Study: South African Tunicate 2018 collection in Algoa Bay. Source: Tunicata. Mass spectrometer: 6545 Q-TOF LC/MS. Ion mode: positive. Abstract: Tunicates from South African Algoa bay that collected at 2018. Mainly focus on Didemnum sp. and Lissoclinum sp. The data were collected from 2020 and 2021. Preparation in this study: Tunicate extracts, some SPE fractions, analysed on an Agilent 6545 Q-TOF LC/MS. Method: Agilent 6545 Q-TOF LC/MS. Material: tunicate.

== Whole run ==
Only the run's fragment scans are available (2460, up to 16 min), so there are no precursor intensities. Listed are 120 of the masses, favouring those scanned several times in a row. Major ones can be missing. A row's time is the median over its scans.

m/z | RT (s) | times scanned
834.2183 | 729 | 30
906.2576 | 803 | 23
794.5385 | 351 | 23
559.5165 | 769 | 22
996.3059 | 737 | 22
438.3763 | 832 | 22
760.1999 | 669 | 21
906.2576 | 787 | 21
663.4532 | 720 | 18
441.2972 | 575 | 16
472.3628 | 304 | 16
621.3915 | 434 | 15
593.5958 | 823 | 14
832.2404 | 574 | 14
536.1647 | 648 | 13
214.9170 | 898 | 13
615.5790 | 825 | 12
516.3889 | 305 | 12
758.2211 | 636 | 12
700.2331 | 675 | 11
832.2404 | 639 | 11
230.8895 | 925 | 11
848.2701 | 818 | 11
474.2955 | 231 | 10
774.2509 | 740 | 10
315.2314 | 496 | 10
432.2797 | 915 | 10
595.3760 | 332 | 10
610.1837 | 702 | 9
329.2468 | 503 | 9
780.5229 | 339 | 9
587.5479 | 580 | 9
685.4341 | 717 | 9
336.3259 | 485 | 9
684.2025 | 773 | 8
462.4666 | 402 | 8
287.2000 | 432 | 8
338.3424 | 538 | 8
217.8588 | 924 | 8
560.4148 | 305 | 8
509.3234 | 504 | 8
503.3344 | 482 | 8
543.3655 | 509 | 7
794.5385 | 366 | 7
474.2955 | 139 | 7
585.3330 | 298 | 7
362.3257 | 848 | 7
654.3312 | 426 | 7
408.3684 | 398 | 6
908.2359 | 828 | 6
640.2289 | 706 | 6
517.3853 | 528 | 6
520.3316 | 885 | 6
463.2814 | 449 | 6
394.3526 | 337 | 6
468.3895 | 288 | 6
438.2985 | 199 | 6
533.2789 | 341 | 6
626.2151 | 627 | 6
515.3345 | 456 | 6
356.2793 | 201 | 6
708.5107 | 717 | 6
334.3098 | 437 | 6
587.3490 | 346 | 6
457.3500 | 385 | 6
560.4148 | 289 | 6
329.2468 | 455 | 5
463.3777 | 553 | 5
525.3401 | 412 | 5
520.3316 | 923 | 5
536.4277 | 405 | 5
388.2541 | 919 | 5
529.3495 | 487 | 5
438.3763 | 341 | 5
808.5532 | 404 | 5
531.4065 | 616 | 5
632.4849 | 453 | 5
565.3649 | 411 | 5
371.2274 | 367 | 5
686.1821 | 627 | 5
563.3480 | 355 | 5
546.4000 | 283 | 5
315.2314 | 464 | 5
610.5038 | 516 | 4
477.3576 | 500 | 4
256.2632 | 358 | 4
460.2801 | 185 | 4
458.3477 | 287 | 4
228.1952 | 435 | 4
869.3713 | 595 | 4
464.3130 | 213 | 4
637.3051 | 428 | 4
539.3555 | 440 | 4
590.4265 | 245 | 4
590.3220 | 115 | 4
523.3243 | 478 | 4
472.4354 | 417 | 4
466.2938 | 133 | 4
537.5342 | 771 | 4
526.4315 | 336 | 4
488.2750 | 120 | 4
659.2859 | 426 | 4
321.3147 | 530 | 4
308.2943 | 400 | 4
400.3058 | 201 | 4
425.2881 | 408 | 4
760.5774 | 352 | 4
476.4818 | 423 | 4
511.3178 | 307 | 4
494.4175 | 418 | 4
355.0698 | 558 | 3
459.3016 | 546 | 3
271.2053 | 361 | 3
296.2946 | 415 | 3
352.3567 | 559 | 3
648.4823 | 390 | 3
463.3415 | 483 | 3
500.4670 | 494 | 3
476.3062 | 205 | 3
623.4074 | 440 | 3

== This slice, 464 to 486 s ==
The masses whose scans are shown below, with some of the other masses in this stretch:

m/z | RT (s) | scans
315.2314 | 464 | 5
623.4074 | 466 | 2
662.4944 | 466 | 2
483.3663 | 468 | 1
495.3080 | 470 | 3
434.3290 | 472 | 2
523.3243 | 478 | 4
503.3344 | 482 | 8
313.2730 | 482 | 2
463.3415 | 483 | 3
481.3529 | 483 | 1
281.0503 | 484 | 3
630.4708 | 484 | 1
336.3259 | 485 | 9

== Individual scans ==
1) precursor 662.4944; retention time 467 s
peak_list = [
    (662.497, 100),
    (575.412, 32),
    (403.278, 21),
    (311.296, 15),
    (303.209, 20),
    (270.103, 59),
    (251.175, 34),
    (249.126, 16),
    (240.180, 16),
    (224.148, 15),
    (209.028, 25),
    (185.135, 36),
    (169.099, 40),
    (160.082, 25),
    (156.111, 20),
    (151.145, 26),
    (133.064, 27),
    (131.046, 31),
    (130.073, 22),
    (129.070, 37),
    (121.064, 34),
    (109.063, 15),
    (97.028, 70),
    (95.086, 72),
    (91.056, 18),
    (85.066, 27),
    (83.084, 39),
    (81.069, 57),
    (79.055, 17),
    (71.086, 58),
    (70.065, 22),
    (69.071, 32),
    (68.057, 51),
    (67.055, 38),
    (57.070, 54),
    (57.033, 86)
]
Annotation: Fragments with one fitting formula: 95.086 C7H11+, 81.069 C6H9+, 71.086 C5H11+, 57.070 C4H9+, 57.033 C3H5O+. Formula: undetermined. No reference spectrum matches.

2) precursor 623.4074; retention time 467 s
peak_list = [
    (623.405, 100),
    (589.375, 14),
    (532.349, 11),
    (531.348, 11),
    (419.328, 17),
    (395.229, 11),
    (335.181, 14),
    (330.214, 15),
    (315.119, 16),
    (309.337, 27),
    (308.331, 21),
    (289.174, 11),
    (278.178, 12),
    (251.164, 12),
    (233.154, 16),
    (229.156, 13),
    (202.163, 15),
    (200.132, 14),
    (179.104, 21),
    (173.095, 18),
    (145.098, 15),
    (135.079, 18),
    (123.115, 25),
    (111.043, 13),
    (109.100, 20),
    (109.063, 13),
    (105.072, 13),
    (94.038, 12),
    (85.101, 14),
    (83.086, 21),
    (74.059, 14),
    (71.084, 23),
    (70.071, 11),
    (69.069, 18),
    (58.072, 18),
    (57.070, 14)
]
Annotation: Ion formula probably C40H56NaO4+.
Possible structures for C40H56O4 [M+Na]+ (probability): 24% capsorubin, CC(C=CC=C(C)C=CC(=O)C1(C)CC(O)CC1(C)C)=CC=CC=C(C)C=CC=C(C)C=CC(=O)C1(C)CC(O)CC1(C)C | 76% none of these

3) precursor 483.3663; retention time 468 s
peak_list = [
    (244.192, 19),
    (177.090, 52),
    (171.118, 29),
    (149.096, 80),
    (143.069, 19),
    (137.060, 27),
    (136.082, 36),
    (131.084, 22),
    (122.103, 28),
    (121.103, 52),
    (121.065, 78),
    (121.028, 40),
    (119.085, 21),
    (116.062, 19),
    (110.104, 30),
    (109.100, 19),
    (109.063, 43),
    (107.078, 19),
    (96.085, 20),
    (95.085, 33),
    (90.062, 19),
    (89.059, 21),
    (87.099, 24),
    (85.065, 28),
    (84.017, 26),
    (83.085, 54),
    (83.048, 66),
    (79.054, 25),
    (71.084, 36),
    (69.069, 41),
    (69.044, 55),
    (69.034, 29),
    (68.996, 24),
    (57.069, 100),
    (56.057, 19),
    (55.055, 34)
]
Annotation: Fragments with one fitting formula: 149.096 C10H13O+, 83.085 C6H11+, 69.044 C3H5N2+, 57.069 C4H9+, 55.055 C4H7+. Formula: undetermined. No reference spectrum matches.

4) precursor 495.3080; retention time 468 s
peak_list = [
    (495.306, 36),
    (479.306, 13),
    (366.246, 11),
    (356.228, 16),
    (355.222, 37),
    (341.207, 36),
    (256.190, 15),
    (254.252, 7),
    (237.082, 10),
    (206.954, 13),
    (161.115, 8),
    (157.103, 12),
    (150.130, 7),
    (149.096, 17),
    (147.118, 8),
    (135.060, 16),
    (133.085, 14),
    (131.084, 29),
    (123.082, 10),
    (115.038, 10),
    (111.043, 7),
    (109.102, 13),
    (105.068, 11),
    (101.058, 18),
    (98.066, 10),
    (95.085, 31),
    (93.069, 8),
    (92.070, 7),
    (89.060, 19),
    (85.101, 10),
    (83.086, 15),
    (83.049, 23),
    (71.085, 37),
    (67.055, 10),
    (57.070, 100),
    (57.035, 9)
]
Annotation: Ion formula probably C29H44NaO5+. A better scan would help confirm this.

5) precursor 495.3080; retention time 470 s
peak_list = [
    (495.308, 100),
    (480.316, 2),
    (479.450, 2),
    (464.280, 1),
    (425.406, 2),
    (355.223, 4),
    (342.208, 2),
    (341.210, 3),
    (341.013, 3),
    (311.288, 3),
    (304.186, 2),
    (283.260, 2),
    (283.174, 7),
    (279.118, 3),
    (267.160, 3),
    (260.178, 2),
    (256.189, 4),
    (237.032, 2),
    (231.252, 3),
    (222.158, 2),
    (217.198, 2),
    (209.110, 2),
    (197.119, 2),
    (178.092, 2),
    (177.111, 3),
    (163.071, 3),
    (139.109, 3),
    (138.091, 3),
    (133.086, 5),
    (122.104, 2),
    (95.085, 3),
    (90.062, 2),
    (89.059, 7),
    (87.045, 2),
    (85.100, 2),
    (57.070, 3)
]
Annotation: Ion formula probably C29H44NaO5+. A better scan would help confirm this.

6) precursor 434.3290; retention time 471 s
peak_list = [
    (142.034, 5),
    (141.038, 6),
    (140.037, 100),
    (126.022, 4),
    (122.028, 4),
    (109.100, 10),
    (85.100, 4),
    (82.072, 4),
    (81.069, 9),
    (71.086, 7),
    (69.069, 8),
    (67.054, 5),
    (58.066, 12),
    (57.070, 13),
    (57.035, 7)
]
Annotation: Assigned product ions: 140.037 C3H10NO3S+, 126.022 C2H8NO3S+, 71.086 C5H11+, 67.054 C5H7+, 58.066 C3H8N+, 57.070 C4H9+. Likely formula C23H47NO4S ([M+H]+, ion C23H48NO4S+). Class: Fatty Acyls.
Possible structures for C23H47NO4S [M+H]+ (probability): 19% 2-[icosanoyl(methyl)amino]ethanesulfonic acid, CCCCCCCCCCCCCCCCCCCC(=O)N(C)CCS(=O)(=O)O | 81% none of these

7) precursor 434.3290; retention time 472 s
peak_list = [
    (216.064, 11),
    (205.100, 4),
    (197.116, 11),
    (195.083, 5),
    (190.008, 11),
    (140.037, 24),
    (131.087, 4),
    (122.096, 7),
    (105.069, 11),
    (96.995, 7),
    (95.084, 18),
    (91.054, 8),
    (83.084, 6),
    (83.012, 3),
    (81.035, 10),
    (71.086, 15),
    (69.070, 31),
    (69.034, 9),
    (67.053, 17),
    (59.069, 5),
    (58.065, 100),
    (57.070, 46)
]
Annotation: Likely formula C23H47NO4S ([M+H]+, ion C23H48NO4S+). A better scan would help confirm this.
Possible structures for C23H47NO4S [M+H]+ (probability): 32% 2-[icosanoyl(methyl)amino]ethanesulfonic acid, CCCCCCCCCCCCCCCCCCCC(=O)N(C)CCS(=O)(=O)O | 68% none of these

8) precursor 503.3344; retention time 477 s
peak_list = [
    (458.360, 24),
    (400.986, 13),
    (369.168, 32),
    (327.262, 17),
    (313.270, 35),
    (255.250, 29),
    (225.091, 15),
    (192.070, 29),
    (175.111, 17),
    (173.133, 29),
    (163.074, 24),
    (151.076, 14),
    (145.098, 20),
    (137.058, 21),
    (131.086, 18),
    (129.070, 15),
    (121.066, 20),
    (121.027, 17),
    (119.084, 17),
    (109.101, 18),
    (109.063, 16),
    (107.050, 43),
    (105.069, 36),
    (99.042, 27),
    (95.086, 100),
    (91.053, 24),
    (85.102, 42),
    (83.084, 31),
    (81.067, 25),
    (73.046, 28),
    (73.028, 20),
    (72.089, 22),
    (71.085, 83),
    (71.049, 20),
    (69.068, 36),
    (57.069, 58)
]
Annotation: Ion formula probably C28H48NaO6+.

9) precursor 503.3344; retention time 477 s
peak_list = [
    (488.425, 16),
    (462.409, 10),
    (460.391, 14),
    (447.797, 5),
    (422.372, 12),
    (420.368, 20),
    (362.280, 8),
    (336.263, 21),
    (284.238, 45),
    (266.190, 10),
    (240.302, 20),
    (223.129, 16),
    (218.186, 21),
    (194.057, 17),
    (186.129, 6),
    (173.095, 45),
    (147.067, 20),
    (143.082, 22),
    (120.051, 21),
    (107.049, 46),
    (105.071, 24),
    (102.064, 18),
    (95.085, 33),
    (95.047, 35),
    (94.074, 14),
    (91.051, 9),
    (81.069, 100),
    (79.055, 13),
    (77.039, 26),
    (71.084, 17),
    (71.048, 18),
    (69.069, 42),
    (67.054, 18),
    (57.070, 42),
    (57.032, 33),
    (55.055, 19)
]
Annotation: Ion formula probably C28H48NaO6+.

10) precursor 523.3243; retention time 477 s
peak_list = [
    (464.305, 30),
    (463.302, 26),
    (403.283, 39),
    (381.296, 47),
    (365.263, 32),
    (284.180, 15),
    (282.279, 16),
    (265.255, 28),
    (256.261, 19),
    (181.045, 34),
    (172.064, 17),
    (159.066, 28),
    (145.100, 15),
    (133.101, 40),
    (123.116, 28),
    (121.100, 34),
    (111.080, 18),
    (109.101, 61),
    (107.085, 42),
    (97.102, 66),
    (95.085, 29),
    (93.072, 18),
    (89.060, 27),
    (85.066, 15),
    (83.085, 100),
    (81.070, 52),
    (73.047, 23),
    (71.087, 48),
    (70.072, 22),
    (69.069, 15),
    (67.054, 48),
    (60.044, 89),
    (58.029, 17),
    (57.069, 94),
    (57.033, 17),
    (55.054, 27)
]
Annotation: Losses from the precursor: C2H4O2 to 463.302. Ion formula probably C27H48NaO8+. A better scan would help confirm this.

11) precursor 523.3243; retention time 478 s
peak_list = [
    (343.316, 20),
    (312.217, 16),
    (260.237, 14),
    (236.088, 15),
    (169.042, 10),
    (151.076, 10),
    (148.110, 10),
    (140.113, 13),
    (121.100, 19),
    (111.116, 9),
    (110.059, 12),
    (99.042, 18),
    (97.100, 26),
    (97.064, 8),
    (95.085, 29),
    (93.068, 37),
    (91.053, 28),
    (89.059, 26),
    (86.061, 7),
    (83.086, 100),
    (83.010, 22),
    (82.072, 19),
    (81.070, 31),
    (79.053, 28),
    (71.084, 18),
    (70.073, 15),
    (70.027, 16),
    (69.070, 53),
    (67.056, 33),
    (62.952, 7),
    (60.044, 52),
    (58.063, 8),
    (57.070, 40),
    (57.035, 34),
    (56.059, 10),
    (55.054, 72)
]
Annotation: Ion formula probably C27H48NaO8+. A better scan would help confirm this.

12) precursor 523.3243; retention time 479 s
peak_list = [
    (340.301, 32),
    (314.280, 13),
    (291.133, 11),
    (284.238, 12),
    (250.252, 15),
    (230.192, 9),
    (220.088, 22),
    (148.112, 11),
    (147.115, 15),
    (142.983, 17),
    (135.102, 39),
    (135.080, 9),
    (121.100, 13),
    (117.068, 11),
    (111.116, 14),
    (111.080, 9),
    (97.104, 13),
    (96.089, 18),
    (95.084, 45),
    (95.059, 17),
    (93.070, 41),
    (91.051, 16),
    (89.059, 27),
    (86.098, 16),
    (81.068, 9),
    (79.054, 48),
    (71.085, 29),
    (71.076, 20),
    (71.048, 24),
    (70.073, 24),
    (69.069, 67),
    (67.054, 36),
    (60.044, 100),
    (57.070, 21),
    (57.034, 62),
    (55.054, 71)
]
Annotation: Fragments with one fitting formula: 79.054 C6H7+, 69.069 C5H9+, 60.044 C2H6NO+, 57.034 C3H5O+, 55.054 C4H7+. Formula: undetermined. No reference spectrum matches.

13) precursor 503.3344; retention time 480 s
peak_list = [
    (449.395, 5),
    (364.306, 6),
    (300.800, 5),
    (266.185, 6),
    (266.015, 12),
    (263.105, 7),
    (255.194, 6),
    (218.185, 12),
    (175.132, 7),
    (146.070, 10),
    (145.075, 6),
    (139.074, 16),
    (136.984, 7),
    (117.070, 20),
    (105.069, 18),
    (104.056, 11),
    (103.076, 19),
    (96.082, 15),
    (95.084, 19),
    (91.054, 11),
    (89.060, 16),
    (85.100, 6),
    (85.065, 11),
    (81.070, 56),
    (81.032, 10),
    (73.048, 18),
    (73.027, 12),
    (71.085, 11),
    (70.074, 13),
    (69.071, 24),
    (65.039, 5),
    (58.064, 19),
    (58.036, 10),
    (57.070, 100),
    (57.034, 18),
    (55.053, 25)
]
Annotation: Ion formula probably C28H48NaO6+.

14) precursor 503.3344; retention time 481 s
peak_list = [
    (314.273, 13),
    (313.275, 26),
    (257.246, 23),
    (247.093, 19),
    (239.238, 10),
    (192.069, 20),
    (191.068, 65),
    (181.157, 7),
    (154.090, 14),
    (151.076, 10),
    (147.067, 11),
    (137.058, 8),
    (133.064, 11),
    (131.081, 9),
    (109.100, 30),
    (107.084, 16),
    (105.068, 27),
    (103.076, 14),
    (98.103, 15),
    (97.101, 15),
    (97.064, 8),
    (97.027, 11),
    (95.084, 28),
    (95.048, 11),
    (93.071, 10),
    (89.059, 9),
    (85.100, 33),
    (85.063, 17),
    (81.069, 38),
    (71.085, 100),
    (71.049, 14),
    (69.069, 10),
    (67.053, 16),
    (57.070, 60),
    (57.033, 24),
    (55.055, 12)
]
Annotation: Ion formula probably C28H48NaO6+.

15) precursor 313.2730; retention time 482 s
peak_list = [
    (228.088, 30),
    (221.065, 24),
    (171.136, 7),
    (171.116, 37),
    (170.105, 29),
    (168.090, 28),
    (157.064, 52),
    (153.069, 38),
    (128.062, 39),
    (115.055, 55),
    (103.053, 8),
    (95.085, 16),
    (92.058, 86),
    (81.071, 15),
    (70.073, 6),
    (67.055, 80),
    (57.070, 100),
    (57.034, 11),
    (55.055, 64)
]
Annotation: Likely formula C19H36O3 ([M+H]+, ion C19H37O3+).

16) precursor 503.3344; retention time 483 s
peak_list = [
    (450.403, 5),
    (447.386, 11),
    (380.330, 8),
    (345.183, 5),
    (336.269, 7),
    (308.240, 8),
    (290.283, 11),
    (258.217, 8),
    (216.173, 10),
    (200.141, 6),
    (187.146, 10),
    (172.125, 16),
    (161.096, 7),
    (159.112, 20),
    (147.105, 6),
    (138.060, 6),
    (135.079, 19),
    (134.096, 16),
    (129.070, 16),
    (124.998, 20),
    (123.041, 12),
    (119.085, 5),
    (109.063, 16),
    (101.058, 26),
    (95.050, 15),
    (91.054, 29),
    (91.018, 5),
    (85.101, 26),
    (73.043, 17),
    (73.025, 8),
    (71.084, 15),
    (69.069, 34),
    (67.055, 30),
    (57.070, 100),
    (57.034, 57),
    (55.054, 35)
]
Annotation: Ion formula probably C28H48NaO6+. A better scan would help confirm this.

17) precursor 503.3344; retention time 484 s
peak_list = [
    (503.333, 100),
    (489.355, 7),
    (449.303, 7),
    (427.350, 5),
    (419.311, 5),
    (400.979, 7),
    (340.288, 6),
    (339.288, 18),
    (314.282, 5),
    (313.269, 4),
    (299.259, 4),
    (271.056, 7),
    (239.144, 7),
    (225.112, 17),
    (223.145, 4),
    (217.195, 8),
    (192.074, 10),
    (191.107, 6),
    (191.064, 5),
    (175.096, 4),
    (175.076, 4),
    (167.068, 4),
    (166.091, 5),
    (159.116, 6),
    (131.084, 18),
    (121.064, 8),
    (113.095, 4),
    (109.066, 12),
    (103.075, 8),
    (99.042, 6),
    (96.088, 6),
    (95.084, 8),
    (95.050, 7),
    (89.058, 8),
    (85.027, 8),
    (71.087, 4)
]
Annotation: Losses from the precursor: 3 H2O to 449.303. Ion formula probably C28H48NaO6+. A better scan would help confirm this.

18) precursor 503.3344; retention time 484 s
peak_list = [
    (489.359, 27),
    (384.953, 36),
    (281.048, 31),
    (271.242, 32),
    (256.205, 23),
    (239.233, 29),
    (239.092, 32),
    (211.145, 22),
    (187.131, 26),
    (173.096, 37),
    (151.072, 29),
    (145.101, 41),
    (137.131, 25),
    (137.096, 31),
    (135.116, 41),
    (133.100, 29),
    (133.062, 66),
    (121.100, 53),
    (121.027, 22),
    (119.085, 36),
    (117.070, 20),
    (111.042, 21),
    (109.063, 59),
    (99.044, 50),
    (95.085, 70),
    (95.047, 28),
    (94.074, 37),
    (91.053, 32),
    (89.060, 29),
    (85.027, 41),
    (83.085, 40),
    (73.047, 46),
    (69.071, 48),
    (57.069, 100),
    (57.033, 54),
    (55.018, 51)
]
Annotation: Ion formula probably C28H48NaO6+. A better scan would help confirm this.

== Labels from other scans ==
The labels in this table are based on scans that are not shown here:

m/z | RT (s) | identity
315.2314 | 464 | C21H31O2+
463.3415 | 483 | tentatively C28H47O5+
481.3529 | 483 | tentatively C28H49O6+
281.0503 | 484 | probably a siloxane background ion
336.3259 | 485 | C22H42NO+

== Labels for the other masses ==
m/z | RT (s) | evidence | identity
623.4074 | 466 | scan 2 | tentatively C40H56NaO4+
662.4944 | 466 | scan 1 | no label
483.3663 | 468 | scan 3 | no label
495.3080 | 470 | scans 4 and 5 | tentatively C29H44NaO5+
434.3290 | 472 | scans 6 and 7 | probably C23H47NO4S [M+H]+
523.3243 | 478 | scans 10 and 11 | tentatively C27H48NaO8+
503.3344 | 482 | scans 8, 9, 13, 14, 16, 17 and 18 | tentatively C28H48NaO6+
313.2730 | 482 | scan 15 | probably C19H36O3 [M+H]+
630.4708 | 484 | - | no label